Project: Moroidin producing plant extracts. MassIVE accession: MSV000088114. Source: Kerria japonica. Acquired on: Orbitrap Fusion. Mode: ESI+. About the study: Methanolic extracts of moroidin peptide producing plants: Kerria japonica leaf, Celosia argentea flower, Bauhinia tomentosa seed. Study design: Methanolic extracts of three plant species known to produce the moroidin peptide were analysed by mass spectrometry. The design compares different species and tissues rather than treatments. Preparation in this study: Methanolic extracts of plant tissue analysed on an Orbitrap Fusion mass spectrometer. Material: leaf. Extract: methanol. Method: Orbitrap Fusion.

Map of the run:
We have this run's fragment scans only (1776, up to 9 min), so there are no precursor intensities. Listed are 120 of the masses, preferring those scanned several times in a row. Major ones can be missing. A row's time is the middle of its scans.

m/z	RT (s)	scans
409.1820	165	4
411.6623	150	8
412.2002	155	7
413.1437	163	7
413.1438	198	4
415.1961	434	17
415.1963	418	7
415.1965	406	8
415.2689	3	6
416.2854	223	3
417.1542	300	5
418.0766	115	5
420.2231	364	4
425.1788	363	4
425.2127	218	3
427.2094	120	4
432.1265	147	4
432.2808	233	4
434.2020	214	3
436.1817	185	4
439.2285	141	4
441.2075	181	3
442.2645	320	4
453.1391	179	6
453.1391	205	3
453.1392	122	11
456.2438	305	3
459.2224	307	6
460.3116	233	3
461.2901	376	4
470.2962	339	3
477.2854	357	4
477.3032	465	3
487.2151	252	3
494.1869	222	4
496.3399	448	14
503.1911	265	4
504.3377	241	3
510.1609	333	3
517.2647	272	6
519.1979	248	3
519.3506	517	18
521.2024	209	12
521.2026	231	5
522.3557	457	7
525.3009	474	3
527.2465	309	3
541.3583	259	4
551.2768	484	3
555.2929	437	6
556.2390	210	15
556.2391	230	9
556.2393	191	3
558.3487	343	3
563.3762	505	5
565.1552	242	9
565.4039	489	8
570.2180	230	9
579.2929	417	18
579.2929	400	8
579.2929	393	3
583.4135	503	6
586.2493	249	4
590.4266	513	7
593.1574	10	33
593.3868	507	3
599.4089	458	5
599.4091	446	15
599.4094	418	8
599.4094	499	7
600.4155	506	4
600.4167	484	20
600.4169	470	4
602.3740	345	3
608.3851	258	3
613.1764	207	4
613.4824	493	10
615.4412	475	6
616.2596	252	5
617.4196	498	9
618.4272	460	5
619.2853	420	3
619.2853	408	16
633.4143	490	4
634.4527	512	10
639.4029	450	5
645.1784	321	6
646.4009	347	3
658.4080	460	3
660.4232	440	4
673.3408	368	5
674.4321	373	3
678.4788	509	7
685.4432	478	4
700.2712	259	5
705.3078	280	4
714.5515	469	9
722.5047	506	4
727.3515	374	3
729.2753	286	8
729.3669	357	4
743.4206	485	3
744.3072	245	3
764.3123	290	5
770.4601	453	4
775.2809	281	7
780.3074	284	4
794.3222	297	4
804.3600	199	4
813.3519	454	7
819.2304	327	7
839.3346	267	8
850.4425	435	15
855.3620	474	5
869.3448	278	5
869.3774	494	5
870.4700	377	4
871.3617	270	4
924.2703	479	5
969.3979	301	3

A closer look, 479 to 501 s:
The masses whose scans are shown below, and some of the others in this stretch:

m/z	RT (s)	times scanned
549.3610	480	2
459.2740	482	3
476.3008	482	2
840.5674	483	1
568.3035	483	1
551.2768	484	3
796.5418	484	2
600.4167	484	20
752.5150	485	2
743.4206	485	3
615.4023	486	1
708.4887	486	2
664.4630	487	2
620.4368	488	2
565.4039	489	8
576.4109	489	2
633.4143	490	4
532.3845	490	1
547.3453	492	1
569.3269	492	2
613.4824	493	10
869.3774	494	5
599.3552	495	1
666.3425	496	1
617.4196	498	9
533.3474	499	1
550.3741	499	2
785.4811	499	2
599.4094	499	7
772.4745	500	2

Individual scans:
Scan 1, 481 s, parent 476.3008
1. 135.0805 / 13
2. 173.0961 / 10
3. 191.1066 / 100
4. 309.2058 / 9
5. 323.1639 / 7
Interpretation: Ion formula C27H42NO6+; adduct and structure open. (p = 1.00). Class: Benzene and substituted derivatives.
Assigned peaks:
  135.0805 = C9H11O+
  173.0961 = C12H13O+
  191.1066 = C12H15O2+
  309.2058 = C18H29O4+ (loss of C9H13NO2)

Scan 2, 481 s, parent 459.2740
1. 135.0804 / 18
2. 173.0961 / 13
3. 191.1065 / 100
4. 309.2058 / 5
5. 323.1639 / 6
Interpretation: Ion formula C27H39O6+; adduct and structure open. (p = 0.99). Class: Benzene and substituted derivatives.
Assigned peaks:
  135.0804 = C9H11O+
  173.0961 = C12H13O+
  191.1065 = C12H15O2+
  309.2058 = C18H29O4+ (loss of C9H10O2)

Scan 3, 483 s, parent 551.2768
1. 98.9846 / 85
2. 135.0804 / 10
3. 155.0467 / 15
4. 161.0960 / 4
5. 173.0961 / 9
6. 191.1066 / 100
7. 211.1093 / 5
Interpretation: Ion formula C29H44O8P+; adduct and structure open. (p = 0.91).
Assigned peaks:
  98.9846 = H4O4P+
  135.0804 = C9H11O+
  155.0467 = C4H12O4P+
  173.0961 = C12H13O+
  191.1066 = C12H15O2+
  211.1093 = C8H20O4P+

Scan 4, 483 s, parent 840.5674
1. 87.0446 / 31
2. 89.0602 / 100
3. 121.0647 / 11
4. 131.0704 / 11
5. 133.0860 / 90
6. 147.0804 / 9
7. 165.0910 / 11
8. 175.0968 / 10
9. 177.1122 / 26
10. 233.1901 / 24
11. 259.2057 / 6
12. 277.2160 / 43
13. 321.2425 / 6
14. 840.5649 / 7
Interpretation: Likely formula C42H78O15 ([M+NH4]+, ion C42H82NO15+). (p = 0.73).
Assigned peaks:
  87.0446 = C4H7O2+
  89.0602 = C4H9O2+
  121.0647 = C8H9O+
  131.0704 = C6H11O3+
  133.0860 = C6H13O3+
  147.0804 = C10H11O+
  165.0910 = C10H13O2+
  175.0968 = C8H15O4+
  177.1122 = C8H17O4+
  233.1901 = C16H25O+
  259.2057 = C18H27O+
  277.2160 = C18H29O2+
  321.2425 = C20H33O3+
  840.5649 = C42H82NO15+ (precursor)

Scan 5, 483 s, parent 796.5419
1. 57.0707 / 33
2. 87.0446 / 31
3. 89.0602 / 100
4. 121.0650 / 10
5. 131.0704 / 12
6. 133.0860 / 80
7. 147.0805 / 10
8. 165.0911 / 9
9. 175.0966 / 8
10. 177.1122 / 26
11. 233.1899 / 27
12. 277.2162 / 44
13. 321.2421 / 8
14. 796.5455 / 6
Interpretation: Likely formula C40H74O14 ([M+NH4]+, ion C40H78NO14+). (p = 0.98). Class: Benzene and substituted derivatives.
Assigned peaks:
  57.0707 = C4H9+
  87.0446 = C4H7O2+
  89.0602 = C4H9O2+
  121.0650 = C8H9O+
  131.0704 = C6H11O3+
  133.0860 = C6H13O3+
  147.0805 = C10H11O+
  165.0911 = C10H13O2+
  175.0966 = C8H15O4+
  177.1122 = C8H17O4+
  233.1899 = C16H25O+
  277.2162 = C18H29O2+
  321.2421 = C20H33O3+
  796.5455 = C40H78NO14+ (precursor)
Structure candidates for C40H74O14 [M+NH4]+, most likely first:
  Triton X-100.13, CC(C)(C)CC(C)(C)c1ccc(OCCOCCOCCOCCOCCOCCOCCOCCOCCOCCOCCOCCOCCO)cc1 (0.48)
  CCCCCCCCc1ccc(OCCOCCOCCOCCOCCOCCOCCOCCOCCOCCOCCOCCOCCO)cc1 (0.15)
  other (0.37)

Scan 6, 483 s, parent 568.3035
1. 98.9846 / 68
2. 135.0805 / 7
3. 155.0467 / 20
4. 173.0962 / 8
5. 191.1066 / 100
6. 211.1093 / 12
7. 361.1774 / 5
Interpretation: Best ion formula, uncertain: C29H47NO8P+. Another ion of the same compound would help confirm this. (p = 0.88).
Assigned peaks:
  98.9846 = H4O4P+
  135.0805 = C9H11O+
  155.0467 = C4H12O4P+
  173.0962 = C12H13O+
  191.1066 = C12H15O2+
  211.1093 = C8H20O4P+
  361.1774 = C17H30O6P+

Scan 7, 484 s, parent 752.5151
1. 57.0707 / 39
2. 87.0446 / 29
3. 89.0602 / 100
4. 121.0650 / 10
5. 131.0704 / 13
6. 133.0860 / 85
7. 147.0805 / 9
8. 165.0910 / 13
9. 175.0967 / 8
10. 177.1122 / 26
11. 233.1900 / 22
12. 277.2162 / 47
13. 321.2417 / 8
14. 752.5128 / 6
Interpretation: [M+NH4]+ of C38H70O13, probably CC(C)(C)CC(C)(C)c1ccc(OCCOCCOCCOCCOCCOCCOCCOCCOCCOCCOCCOCCO)cc1. (p = 0.74). Class: Benzene and substituted derivatives.
Assigned peaks:
  57.0707 = C4H9+ from *C(C)(C)C
  87.0446 = C4H7O2+
  89.0602 = C4H9O2+ from *CCOCCO
  121.0650 = C8H9O+
  131.0704 = C6H11O3+
  133.0860 = C6H13O3+ from *CCOCCOCCO
  147.0805 = C10H11O+
  165.0910 = C10H13O2+
  175.0967 = C8H15O4+
  177.1122 = C8H17O4+ from *CCOCCOCCOCCO
  233.1900 = C16H25O+ from *CCOc1ccc(C(C)(C)CC(C)(C)C)cc1
  277.2162 = C18H29O2+ from *CCOCCOc1ccc(C(C)(C)CC(C)(C)C)cc1
  752.5128 = C38H74NO13+ (precursor)
Structure candidates for C38H70O13 [M+NH4]+, most likely first:
  CC(C)(C)CC(C)(C)c1ccc(OCCOCCOCCOCCOCCOCCOCCOCCOCCOCCOCCOCCO)cc1 (0.74)
  CCCCCCCCc1ccc(OCCOCCOCCOCCOCCOCCOCCOCCOCCOCCOCCOCCO)cc1 (0.04)
  other (0.22)

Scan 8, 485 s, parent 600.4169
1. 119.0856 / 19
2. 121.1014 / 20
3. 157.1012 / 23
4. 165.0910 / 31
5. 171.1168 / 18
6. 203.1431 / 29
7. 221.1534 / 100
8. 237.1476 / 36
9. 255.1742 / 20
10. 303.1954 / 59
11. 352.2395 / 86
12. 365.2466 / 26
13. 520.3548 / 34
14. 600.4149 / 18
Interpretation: Fragments with one fitting formula: 171.1168 C13H15+, 157.1012 C12H13+, 121.1014 C9H13+, 119.0856 C9H11+.

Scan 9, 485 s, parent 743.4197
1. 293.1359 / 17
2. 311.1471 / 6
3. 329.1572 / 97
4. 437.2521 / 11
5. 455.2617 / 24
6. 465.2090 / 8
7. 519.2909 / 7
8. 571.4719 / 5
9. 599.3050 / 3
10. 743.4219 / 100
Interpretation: Tentative formulas, best first: C36H64NaO14+, score 0.12.

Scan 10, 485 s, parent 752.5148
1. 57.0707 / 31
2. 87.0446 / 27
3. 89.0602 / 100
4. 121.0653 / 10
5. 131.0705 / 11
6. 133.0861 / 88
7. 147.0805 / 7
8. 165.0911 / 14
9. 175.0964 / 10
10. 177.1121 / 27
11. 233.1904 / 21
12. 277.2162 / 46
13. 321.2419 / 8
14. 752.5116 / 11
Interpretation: [M+NH4]+ of C38H70O13, probably CC(C)(C)CC(C)(C)c1ccc(OCCOCCOCCOCCOCCOCCOCCOCCOCCOCCOCCOCCO)cc1. (p = 0.74). Class: Benzene and substituted derivatives.
Assigned peaks:
  57.0707 = C4H9+ from *C(C)(C)C
  87.0446 = C4H7O2+
  89.0602 = C4H9O2+ from *CCOCCO
  121.0653 = C8H9O+
  131.0705 = C6H11O3+
  133.0861 = C6H13O3+ from *CCOCCOCCO
  147.0805 = C10H11O+
  165.0911 = C10H13O2+
  175.0964 = C8H15O4+
  177.1121 = C8H17O4+ from *CCOCCOCCOCCO
  233.1904 = C16H25O+ from *CCOc1ccc(C(C)(C)CC(C)(C)C)cc1
  277.2162 = C18H29O2+ from *CCOCCOc1ccc(C(C)(C)CC(C)(C)C)cc1
  321.2419 = C20H33O3+ from *CCOCCOCCOc1ccc(C(C)(C)CC(C)(C)C)cc1
  752.5116 = C38H74NO13+ (precursor)
Structure candidates for C38H70O13 [M+NH4]+, most likely first:
  CC(C)(C)CC(C)(C)c1ccc(OCCOCCOCCOCCOCCOCCOCCOCCOCCOCCOCCOCCO)cc1 (0.74)
  CCCCCCCCc1ccc(OCCOCCOCCOCCOCCOCCOCCOCCOCCOCCOCCOCCO)cc1 (0.04)
  other (0.22)

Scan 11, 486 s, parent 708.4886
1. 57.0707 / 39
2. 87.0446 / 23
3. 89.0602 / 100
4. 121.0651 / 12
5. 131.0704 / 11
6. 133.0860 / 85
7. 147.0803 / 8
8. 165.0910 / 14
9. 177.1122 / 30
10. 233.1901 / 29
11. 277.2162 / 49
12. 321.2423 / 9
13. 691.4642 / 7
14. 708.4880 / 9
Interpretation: [M+NH4]+ of C36H66O12, probably Octoxynol-11, CC(C)(C)CC(C)(C)c1ccc(OCCOCCOCCOCCOCCOCCOCCOCCOCCOCCOCCO)cc1. (p = 0.74). Class: Benzene and substituted derivatives.
Assigned peaks:
  57.0707 = C4H9+ from *C(C)(C)C
  87.0446 = C4H7O2+
  89.0602 = C4H9O2+ from *CCOCCO
  121.0651 = C8H9O+
  131.0704 = C6H11O3+
  133.0860 = C6H13O3+ from *CCOCCOCCO
  147.0803 = C10H11O+
  165.0910 = C10H13O2+
  177.1122 = C8H17O4+ from *CCOCCOCCOCCO
  233.1901 = C16H25O+ from *CCOc1ccc(C(C)(C)CC(C)(C)C)cc1
  277.2162 = C18H29O2+ from *CCOCCOc1ccc(C(C)(C)CC(C)(C)C)cc1
  321.2423 = C20H33O3+ from *CCOCCOCCOc1ccc(C(C)(C)CC(C)(C)C)cc1
  691.4642 = C36H67O12+ (loss of NH3)
  708.4880 = C36H70NO12+ (precursor)
Structure candidates for C36H66O12 [M+NH4]+, most likely first:
  Octoxynol-11, CC(C)(C)CC(C)(C)c1ccc(OCCOCCOCCOCCOCCOCCOCCOCCOCCOCCOCCO)cc1 (0.74)
  CCCCCCCCc1ccc(OCCOCCOCCOCCOCCOCCOCCOCCOCCOCCOCCO)cc1 (0.03)
  other (0.23)

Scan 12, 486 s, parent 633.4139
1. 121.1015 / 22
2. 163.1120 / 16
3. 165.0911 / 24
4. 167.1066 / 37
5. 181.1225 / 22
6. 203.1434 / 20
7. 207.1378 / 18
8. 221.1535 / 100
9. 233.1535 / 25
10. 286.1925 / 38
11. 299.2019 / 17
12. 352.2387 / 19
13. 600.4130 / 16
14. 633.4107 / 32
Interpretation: Best ion formula, uncertain: C40H57O6+. (p = 0.64).
Assigned peaks:
  121.1015 = C9H13+
  163.1120 = C11H15O+
  165.0911 = C10H13O2+
  167.1066 = C10H15O2+
  181.1225 = C11H17O2+
  203.1434 = C14H19O+
  207.1378 = C13H19O2+
  221.1535 = C14H21O2+
  233.1535 = C15H21O2+
  286.1925 = C19H26O2+•
  633.4107 = C40H57O6+ (precursor)

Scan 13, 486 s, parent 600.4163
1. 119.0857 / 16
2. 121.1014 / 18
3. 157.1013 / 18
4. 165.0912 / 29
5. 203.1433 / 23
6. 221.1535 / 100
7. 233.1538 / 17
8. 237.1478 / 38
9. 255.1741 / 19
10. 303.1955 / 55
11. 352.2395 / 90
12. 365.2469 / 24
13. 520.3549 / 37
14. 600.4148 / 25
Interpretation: Fragments with one fitting formula: 165.0912 C10H13O2+, 157.1013 C12H13+, 121.1014 C9H13+, 119.0857 C9H11+.

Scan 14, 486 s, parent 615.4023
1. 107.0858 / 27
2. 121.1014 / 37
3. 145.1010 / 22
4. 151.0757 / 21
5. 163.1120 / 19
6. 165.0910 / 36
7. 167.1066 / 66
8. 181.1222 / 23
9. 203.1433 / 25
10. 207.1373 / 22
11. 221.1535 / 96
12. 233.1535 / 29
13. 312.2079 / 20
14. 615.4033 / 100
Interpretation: Fragments with one fitting formula: 163.1120 C11H15O+, 151.0757 C9H11O2+, 145.1010 C11H13+, 121.1014 C9H13+, 107.0858 C8H11+. Tentative formulas, best first: C38H56NaO5+, score 0.08.

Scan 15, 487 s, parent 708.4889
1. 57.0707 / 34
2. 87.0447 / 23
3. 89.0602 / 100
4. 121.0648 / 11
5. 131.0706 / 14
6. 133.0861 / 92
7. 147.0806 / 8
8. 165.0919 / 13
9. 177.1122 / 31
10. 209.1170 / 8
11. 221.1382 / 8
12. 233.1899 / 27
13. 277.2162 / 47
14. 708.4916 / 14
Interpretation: Tentatively Octoxynol-11, CC(C)(C)CC(C)(C)c1ccc(OCCOCCOCCOCCOCCOCCOCCOCCOCCOCCOCCO)cc1 (C36H66O12, [M+NH4]+). (p = 0.57).
Assigned peaks:
  57.0707 = C4H9+
  87.0447 = C4H7O2+
  89.0602 = C4H9O2+
  121.0648 = C8H9O+
  131.0706 = C6H11O3+
  133.0861 = C6H13O3+
  147.0806 = C10H11O+
  165.0919 = C10H13O2+
  177.1122 = C8H17O4+
  209.1170 = C12H17O3+
  221.1382 = C10H21O5+
  233.1899 = C16H25O+
  277.2162 = C18H29O2+
  708.4916 = C36H70NO12+ (precursor)
Structure candidates for C36H66O12 [M+NH4]+, most likely first:
  Octoxynol-11, CC(C)(C)CC(C)(C)c1ccc(OCCOCCOCCOCCOCCOCCOCCOCCOCCOCCOCCO)cc1 (0.57)
  CCCCCCCCc1ccc(OCCOCCOCCOCCOCCOCCOCCOCCOCCOCCOCCO)cc1 (0.08)
  other (0.35)

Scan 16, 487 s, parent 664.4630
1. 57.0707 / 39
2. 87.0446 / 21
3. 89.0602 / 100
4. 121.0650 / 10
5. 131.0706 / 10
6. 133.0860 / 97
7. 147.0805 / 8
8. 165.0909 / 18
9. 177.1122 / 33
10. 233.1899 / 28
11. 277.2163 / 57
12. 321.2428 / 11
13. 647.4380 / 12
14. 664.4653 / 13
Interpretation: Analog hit: Nonoxynol-9 | CCCCCCCCCc1ccc(OCCOCCOCCOCCOCCOCCOCCOCCOCCO)cc1 | [M+NH4]+ | delta +30.0106 | +CH2O. So [M+NH4]+ of C34H62O11. The scaffold is a hypothesis.
Assigned peaks:
  57.0707 = C4H9+
  87.0446 = C4H7O2+
  89.0602 = C4H9O2+
  121.0650 = C8H9O+
  131.0706 = C6H11O3+
  133.0860 = C6H13O3+
  147.0805 = C10H11O+
  165.0909 = C10H13O2+
  177.1122 = C8H17O4+
  277.2163 = C18H29O2+
  321.2428 = C20H33O3+
  647.4380 = C34H63O11+ (loss of NH3)
  664.4653 = C34H66NO11+ (precursor)

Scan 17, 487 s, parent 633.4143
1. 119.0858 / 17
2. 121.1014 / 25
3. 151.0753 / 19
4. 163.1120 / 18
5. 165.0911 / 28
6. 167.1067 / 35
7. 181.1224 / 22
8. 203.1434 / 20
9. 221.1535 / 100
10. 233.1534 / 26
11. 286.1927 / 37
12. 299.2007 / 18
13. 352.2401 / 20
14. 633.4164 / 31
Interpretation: Best ion formula, uncertain: C40H57O6+. (p = 0.64).
Assigned peaks:
  119.0858 = C9H11+
  121.1014 = C9H13+
  151.0753 = C9H11O2+
  163.1120 = C11H15O+
  165.0911 = C10H13O2+
  167.1067 = C10H15O2+
  181.1224 = C11H17O2+
  203.1434 = C14H19O+
  221.1535 = C14H21O2+
  233.1534 = C15H21O2+
  286.1927 = C19H26O2+•
  299.2007 = C20H27O2+
  352.2401 = C24H32O2+•
  633.4164 = C40H57O6+ (precursor)

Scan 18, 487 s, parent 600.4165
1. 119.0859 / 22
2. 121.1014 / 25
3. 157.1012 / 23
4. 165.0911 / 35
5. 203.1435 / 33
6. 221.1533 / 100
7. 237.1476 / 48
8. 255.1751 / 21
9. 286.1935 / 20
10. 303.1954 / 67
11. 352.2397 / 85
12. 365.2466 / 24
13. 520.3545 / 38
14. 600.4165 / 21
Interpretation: Fragments with one fitting formula: 165.0911 C10H13O2+, 157.1012 C12H13+, 121.1014 C9H13+, 119.0859 C9H11+.

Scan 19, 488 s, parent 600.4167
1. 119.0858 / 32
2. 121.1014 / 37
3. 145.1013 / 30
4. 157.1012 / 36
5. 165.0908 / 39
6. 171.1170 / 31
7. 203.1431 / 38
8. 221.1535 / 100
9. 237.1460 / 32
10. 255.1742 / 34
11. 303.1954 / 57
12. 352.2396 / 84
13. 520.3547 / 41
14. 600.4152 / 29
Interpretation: Fragments with one fitting formula: 171.1170 C13H15+, 157.1012 C12H13+, 145.1013 C11H13+, 121.1014 C9H13+, 119.0858 C9H11+. Tentative formulas, best first: C36H59NO4P+, score 0.10.

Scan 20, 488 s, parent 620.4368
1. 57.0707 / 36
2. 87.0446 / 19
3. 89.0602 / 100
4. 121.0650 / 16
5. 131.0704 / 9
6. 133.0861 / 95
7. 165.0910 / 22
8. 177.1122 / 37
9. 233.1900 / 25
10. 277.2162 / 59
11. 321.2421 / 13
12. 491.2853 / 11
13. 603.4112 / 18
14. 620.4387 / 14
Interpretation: Level 3: related to the [M+NH4]+ ion of Nonoxynol-9, CCCCCCCCCc1ccc(OCCOCCOCCOCCOCCOCCOCCOCCOCCO)cc1, with -CH2 (-14.0157 Da). That gives C32H58O10 ([M+NH4]+). Likely change: one CH2 fewer (demethylated form or lower homolog). The scaffold is a hypothesis.
Assigned peaks:
  57.0707 = C4H9+
  87.0446 = C4H7O2+
  89.0602 = C4H9O2+
  121.0650 = C8H9O+
  131.0704 = C6H11O3+
  133.0861 = C6H13O3+
  165.0910 = C10H13O2+
  177.1122 = C8H17O4+
  233.1900 = C16H25O+
  277.2162 = C18H29O2+
  321.2421 = C20H33O3+
  491.2853 = C24H43O10+ (loss of C8H19N)
  603.4112 = C32H59O10+ (loss of NH3)
  620.4387 = C32H62NO10+ (precursor)

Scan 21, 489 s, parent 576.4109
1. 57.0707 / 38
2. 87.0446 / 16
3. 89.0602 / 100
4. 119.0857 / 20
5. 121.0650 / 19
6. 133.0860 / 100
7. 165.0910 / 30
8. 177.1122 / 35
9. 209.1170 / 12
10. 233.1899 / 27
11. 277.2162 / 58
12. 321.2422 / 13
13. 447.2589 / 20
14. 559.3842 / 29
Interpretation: Tentatively Anapoe-X-114, CC(C)(C)CC(C)(C)c1ccc(OCCOCCOCCOCCOCCOCCOCCOCCO)cc1 (C30H54O9, [M+NH4]+). (p = 0.54).
Assigned peaks:
  57.0707 = C4H9+
  87.0446 = C4H7O2+
  89.0602 = C4H9O2+
  119.0857 = C9H11+
  121.0650 = C8H9O+
  133.0860 = C6H13O3+
  165.0910 = C10H13O2+
  177.1122 = C8H17O4+
  209.1170 = C12H17O3+
  233.1899 = C16H25O+
  277.2162 = C18H29O2+
  447.2589 = C22H39O9+ (loss of C8H19N)
  559.3842 = C30H55O9+ (loss of NH3)
Structure candidates for C30H54O9 [M+NH4]+, most likely first:
  Anapoe-X-114, CC(C)(C)CC(C)(C)c1ccc(OCCOCCOCCOCCOCCOCCOCCOCCO)cc1 (0.54)
  CCCCCCCCc1ccc(OCCOCCOCCOCCOCCOCCOCCOCCO)cc1 (0.11)
  other (0.35)

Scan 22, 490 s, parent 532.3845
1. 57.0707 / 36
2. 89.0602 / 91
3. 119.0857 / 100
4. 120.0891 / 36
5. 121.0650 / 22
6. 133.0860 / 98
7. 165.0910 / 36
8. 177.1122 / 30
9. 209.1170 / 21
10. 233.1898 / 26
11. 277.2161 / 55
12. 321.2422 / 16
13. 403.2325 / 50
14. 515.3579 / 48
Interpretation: [M+NH4]+ of C28H50O8, probably CC(C)(C)CC(C)(C)c1ccc(OCCOCCOCCOCCOCCOCCOCCO)cc1. (p = 0.77). Class: Benzene and substituted derivatives.
Assigned peaks:
  57.0707 = C4H9+ from *C(C)(C)C
  119.0857 = C9H11+
  121.0650 = C8H9O+
  165.0910 = C10H13O2+
  209.1170 = C12H17O3+
  233.1898 = C16H25O+ from *CCOc1ccc(C(C)(C)CC(C)(C)C)cc1
  277.2161 = C18H29O2+ from *CCOCCOc1ccc(C(C)(C)CC(C)(C)C)cc1
  403.2325 = C20H35O8+ from *c1ccc(OCCOCCOCCOCCOCCOCCOCCO)cc1
  515.3579 = C28H51O8+ (loss of NH3)
Structure candidates for C28H50O8 [M+NH4]+, most likely first:
  CC(C)(C)CC(C)(C)c1ccc(OCCOCCOCCOCCOCCOCCOCCO)cc1 (0.77)
  other (0.23)

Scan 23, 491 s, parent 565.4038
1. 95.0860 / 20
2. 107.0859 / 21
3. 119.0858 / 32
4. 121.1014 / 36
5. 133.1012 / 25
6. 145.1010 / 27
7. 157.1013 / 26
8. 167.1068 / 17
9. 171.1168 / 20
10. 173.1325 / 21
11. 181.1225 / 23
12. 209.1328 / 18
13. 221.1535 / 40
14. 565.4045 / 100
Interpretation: Ion formula C40H53O2+; adduct and structure open. (p = 0.99). Class: Prenol lipids.
Assigned peaks:
  95.0860 = C7H11+
  107.0859 = C8H11+
  119.0858 = C9H11+
  121.1014 = C9H13+
  133.1012 = C10H13+
  145.1010 = C11H13+
  157.1013 = C12H13+
  167.1068 = C10H15O2+
  171.1168 = C13H15+
  173.1325 = C13H17+
  181.1225 = C11H17O2+
  209.1328 = C16H17+
  221.1535 = C14H21O2+
  565.4045 = C40H53O2+ (precursor)

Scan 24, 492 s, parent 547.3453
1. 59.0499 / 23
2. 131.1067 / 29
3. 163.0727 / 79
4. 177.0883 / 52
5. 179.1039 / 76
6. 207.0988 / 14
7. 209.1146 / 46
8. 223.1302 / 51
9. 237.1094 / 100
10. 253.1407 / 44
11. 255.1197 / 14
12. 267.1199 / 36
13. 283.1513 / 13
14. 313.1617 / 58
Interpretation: Fragments with one fitting formula: 131.1067 C7H15O2+.

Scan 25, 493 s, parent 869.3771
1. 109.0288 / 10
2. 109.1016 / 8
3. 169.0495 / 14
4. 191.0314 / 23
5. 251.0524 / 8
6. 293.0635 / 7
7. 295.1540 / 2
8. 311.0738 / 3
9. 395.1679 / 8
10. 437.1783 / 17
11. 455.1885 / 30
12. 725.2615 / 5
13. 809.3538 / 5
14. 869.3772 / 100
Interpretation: Likely formula C40H62O19 ([M+Na]+, ion C40H62NaO19+). (p = 0.95). Class: Saccharolipids.
Assigned peaks:
  109.0288 = C6H5O2+
  109.1016 = C8H13+
  169.0495 = C8H9O4+
  191.0314 = C8H8NaO4+
  251.0524 = C10H12NaO6+
  293.0635 = C12H14NaO7+
  295.1540 = C16H23O5+
  311.0738 = C12H16NaO8+
  395.1679 = C18H28NaO8+
  437.1783 = C20H30NaO9+
  455.1885 = C20H32NaO10+
  725.2615 = C32H46NaO17+ (loss of C8H16O2)
  869.3772 = C40H62NaO19+ (precursor)

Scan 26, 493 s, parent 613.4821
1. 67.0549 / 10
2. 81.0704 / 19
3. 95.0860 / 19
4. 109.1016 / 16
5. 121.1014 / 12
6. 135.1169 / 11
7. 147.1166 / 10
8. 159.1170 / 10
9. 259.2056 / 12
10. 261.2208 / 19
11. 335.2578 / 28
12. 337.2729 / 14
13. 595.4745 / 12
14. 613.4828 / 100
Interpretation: Likely formula C39H64O5 ([M+H]+, ion C39H65O5+). (p = 0.98). Class: Glycerolipids.
Assigned peaks:
  67.0549 = C5H7+
  81.0704 = C6H9+
  95.0860 = C7H11+
  109.1016 = C8H13+
  121.1014 = C9H13+
  135.1169 = C10H15+
  147.1166 = C11H15+
  159.1170 = C12H15+
  259.2056 = C18H27O+
  261.2208 = C18H29O+
  335.2578 = C21H35O3+
  613.4828 = C39H65O5+ (precursor)

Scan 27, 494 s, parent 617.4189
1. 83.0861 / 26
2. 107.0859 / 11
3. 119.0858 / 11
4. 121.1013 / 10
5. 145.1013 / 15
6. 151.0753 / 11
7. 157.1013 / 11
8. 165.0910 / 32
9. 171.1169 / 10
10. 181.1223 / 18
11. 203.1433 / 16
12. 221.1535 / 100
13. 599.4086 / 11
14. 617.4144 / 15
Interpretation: Likely formula C40H56O5 ([M+H]+, ion C40H57O5+). (p = 0.87). Class: Prenol lipids.
Assigned peaks:
  83.0861 = C6H11+
  107.0859 = C8H11+
  119.0858 = C9H11+
  121.1013 = C9H13+
  145.1013 = C11H13+
  151.0753 = C9H11O2+
  157.1013 = C12H13+
  165.0910 = C10H13O2+
  171.1169 = C13H15+
  181.1223 = C11H17O2+
  203.1433 = C14H19O+
  221.1535 = C14H21O2+
  599.4086 = C40H55O4+ (loss of H2O)
  617.4144 = C40H57O5+ (precursor)

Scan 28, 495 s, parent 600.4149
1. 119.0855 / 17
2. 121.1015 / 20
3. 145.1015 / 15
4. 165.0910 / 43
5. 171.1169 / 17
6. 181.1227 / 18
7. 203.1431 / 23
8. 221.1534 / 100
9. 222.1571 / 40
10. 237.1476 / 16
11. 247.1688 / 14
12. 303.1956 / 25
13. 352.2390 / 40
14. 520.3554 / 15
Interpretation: Best ion formula, uncertain: C40H55O4+. What was isolated is the M+1 isotope of that ion. (p = 0.51)

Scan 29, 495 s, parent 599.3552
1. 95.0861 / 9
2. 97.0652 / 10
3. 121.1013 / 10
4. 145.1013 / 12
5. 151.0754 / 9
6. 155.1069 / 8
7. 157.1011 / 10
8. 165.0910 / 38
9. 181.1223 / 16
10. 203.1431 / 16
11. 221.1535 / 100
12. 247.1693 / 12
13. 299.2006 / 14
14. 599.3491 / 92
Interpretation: Fragments with one fitting formula: 157.1011 C12H13+, 155.1069 C9H15O2+, 151.0754 C9H11O2+, 145.1013 C11H13+, 121.1013 C9H13+, 97.0652 C6H9O+, 95.0861 C7H11+. Tentative formulas, best first: C28H56O11P+, score 0.33; C33H52NaO8+, score 0.13.

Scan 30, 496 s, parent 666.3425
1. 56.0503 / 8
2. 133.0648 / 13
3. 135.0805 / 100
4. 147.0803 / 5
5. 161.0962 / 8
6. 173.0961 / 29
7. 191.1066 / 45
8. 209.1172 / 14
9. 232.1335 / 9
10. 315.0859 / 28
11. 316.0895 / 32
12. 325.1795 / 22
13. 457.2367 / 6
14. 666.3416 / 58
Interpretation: Best ion formula, uncertain: C41H48NO7+. (p = 0.68).
Assigned peaks:
  56.0503 = C3H6N+
  133.0648 = C9H9O+
  135.0805 = C9H11O+
  147.0803 = C10H11O+
  161.0962 = C11H13O+
  173.0961 = C12H13O+
  191.1066 = C12H15O2+
  209.1172 = C12H17O3+
  232.1335 = C14H18NO2+
  315.0859 = C17H15O6+
  325.1795 = C21H25O3+
  457.2367 = C30H33O4+
  666.3416 = C41H48NO7+ (precursor)

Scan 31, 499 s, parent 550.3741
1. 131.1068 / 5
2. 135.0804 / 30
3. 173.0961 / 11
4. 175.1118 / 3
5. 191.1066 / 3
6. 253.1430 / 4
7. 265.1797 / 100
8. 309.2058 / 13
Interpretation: Tentatively CCCCOCCOCC(O)COc1ccc(C(C)(C)c2ccc(OCC(O)COCCCC)cc2)cc1 (C31H48O7, [M+NH4]+). (p = 0.65). Class: Benzene and substituted derivatives.
Assigned peaks:
  131.1068 = C7H15O2+
  135.0804 = C9H11O+
  173.0961 = C12H13O+
  253.1430 = C14H21O4+
  265.1797 = C16H25O3+
  309.2058 = C18H29O4+
Structure candidates for C31H48O7 [M+NH4]+, most likely first:
  CCCCOCCOCC(O)COc1ccc(C(C)(C)c2ccc(OCC(O)COCCCC)cc2)cc1 (0.65)
  CC(C)COCCOCC(O)COc1ccc(C(C)(C)c2ccc(OCC(O)COCC(C)C)cc2)cc1 (in silico) (0.03)
  other (0.32)

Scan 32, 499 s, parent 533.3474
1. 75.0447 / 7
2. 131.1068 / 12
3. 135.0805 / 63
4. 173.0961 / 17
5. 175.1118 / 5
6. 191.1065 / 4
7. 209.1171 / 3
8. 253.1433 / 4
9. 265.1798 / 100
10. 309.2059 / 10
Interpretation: Elutes with scan 31, and the two masses fit one molecule, C31H48O7, as [M+NH4]+ there and [M+H]+ here. [M+H]+ of C31H48O7, probably CCCCOCCOCC(O)COc1ccc(C(C)(C)c2ccc(OCC(O)COCCCC)cc2)cc1. (p = 0.74). Class: Benzene and substituted derivatives.
Assigned peaks:
  75.0447 = C3H7O2+
  131.1068 = C7H15O2+
  135.0805 = C9H11O+
  173.0961 = C12H13O+
  175.1118 = C12H15O+
  253.1433 = C14H21O4+
  265.1798 = C16H25O3+ from *C(C)(C)c1ccc(OCC(O)COCCCC)cc1
  309.2059 = C18H29O4+ from *C(C)(C)c1ccc(OCC(O)COCCOCCCC)cc1
Structure candidates for C31H48O7 [M+H]+, most likely first:
  CCCCOCCOCC(O)COc1ccc(C(C)(C)c2ccc(OCC(O)COCCCC)cc2)cc1 (0.74)
  other (0.26)

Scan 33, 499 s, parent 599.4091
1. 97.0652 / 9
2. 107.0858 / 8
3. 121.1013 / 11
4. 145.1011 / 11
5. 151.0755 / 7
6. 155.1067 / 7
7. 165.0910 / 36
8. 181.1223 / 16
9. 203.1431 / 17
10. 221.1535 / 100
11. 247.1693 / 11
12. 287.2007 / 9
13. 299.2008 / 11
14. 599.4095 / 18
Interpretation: Appears at about the same time as scan 27, and the two masses fit one molecule, C40H56O5, as [M+H]+ there and [M+H-H2O]+ here. So this ion is probably C40H55O4+.
Assigned peaks:
  97.0652 = C6H9O+
  107.0858 = C8H11+
  121.1013 = C9H13+
  145.1011 = C11H13+
  151.0755 = C9H11O2+
  155.1067 = C9H15O2+
  165.0910 = C10H13O2+
  181.1223 = C11H17O2+
  203.1431 = C14H19O+
  221.1535 = C14H21O2+
  247.1693 = C16H23O2+
  287.2007 = C19H27O2+
  299.2008 = C20H27O2+
  599.4095 = C40H55O4+ (precursor)

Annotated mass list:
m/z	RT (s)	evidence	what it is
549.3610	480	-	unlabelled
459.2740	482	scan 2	C27H39O6+
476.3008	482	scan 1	C27H42NO6+
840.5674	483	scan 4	probably C42H78O15 [M+NH4]+, in a PEG-type series, so probably a contaminant
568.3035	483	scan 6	tentatively C29H47NO8P+
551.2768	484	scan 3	C29H44O8P+
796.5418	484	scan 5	probably C40H74O14 [M+NH4]+, in a PEG-type series, so probably a contaminant
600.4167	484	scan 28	perhaps an isotope peak of C40H55O4+
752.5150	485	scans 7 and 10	likely CC(C)(C)CC(C)(C)c1ccc(OCCOCCOCCOCCOCCOCCOCCOCCOCCOCCOCCOCCO)cc1, C38H70O13 [M+NH4]+, usually a lab contaminant
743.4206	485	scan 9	unlabelled
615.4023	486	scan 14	unlabelled
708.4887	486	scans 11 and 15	likely Octoxynol-11, C36H66O12 [M+NH4]+, usually a lab contaminant
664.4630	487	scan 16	probably C34H62O11 [M+NH4]+, in a PEG-type series, so probably a contaminant
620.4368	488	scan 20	probably C32H58O10 [M+NH4]+, in a PEG-type series, so probably a contaminant
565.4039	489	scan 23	C40H53O2+
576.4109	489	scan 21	tentatively Anapoe-X-114, C30H54O9 [M+NH4]+, usually a lab contaminant
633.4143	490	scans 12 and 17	tentatively C40H57O6+
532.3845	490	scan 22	likely CC(C)(C)CC(C)(C)c1ccc(OCCOCCOCCOCCOCCOCCOCCO)cc1, C28H50O8 [M+NH4]+, usually a lab contaminant
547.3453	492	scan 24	unlabelled
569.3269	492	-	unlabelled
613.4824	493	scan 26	probably C39H64O5 [M+H]+
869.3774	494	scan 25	probably C40H62O19 [M+Na]+
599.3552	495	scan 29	unlabelled
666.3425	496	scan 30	tentatively C41H48NO7+
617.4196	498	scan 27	probably C40H56O5 [M+H]+
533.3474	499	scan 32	likely CCCCOCCOCC(O)COc1ccc(C(C)(C)c2ccc(OCC(O)COCCCC)cc2)cc1, C31H48O7 [M+H]+, usually a lab contaminant
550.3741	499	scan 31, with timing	probably [M+NH4]+ of the molecule that gives 533.3474 (C31H48O7), usually a lab contaminant
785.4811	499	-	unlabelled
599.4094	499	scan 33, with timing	probably [M+H-H2O]+ of the molecule that gives 617.4196 (C40H56O5)
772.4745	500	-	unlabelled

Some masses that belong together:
- At 498 s, 2 masses probably come from one molecule, C40H56O5: 617.4196 [M+H]+ and 599.4094 [M+H-H2O]+.
- At 499 s, 2 masses probably come from one molecule, likely CCCCOCCOCC(O)COc1ccc(C(C)(C)c2ccc(OCC(O)COCCCC)cc2)cc1 (C31H48O7), usually a lab contaminant: 533.3474 [M+H]+ and 550.3741 [M+NH4]+.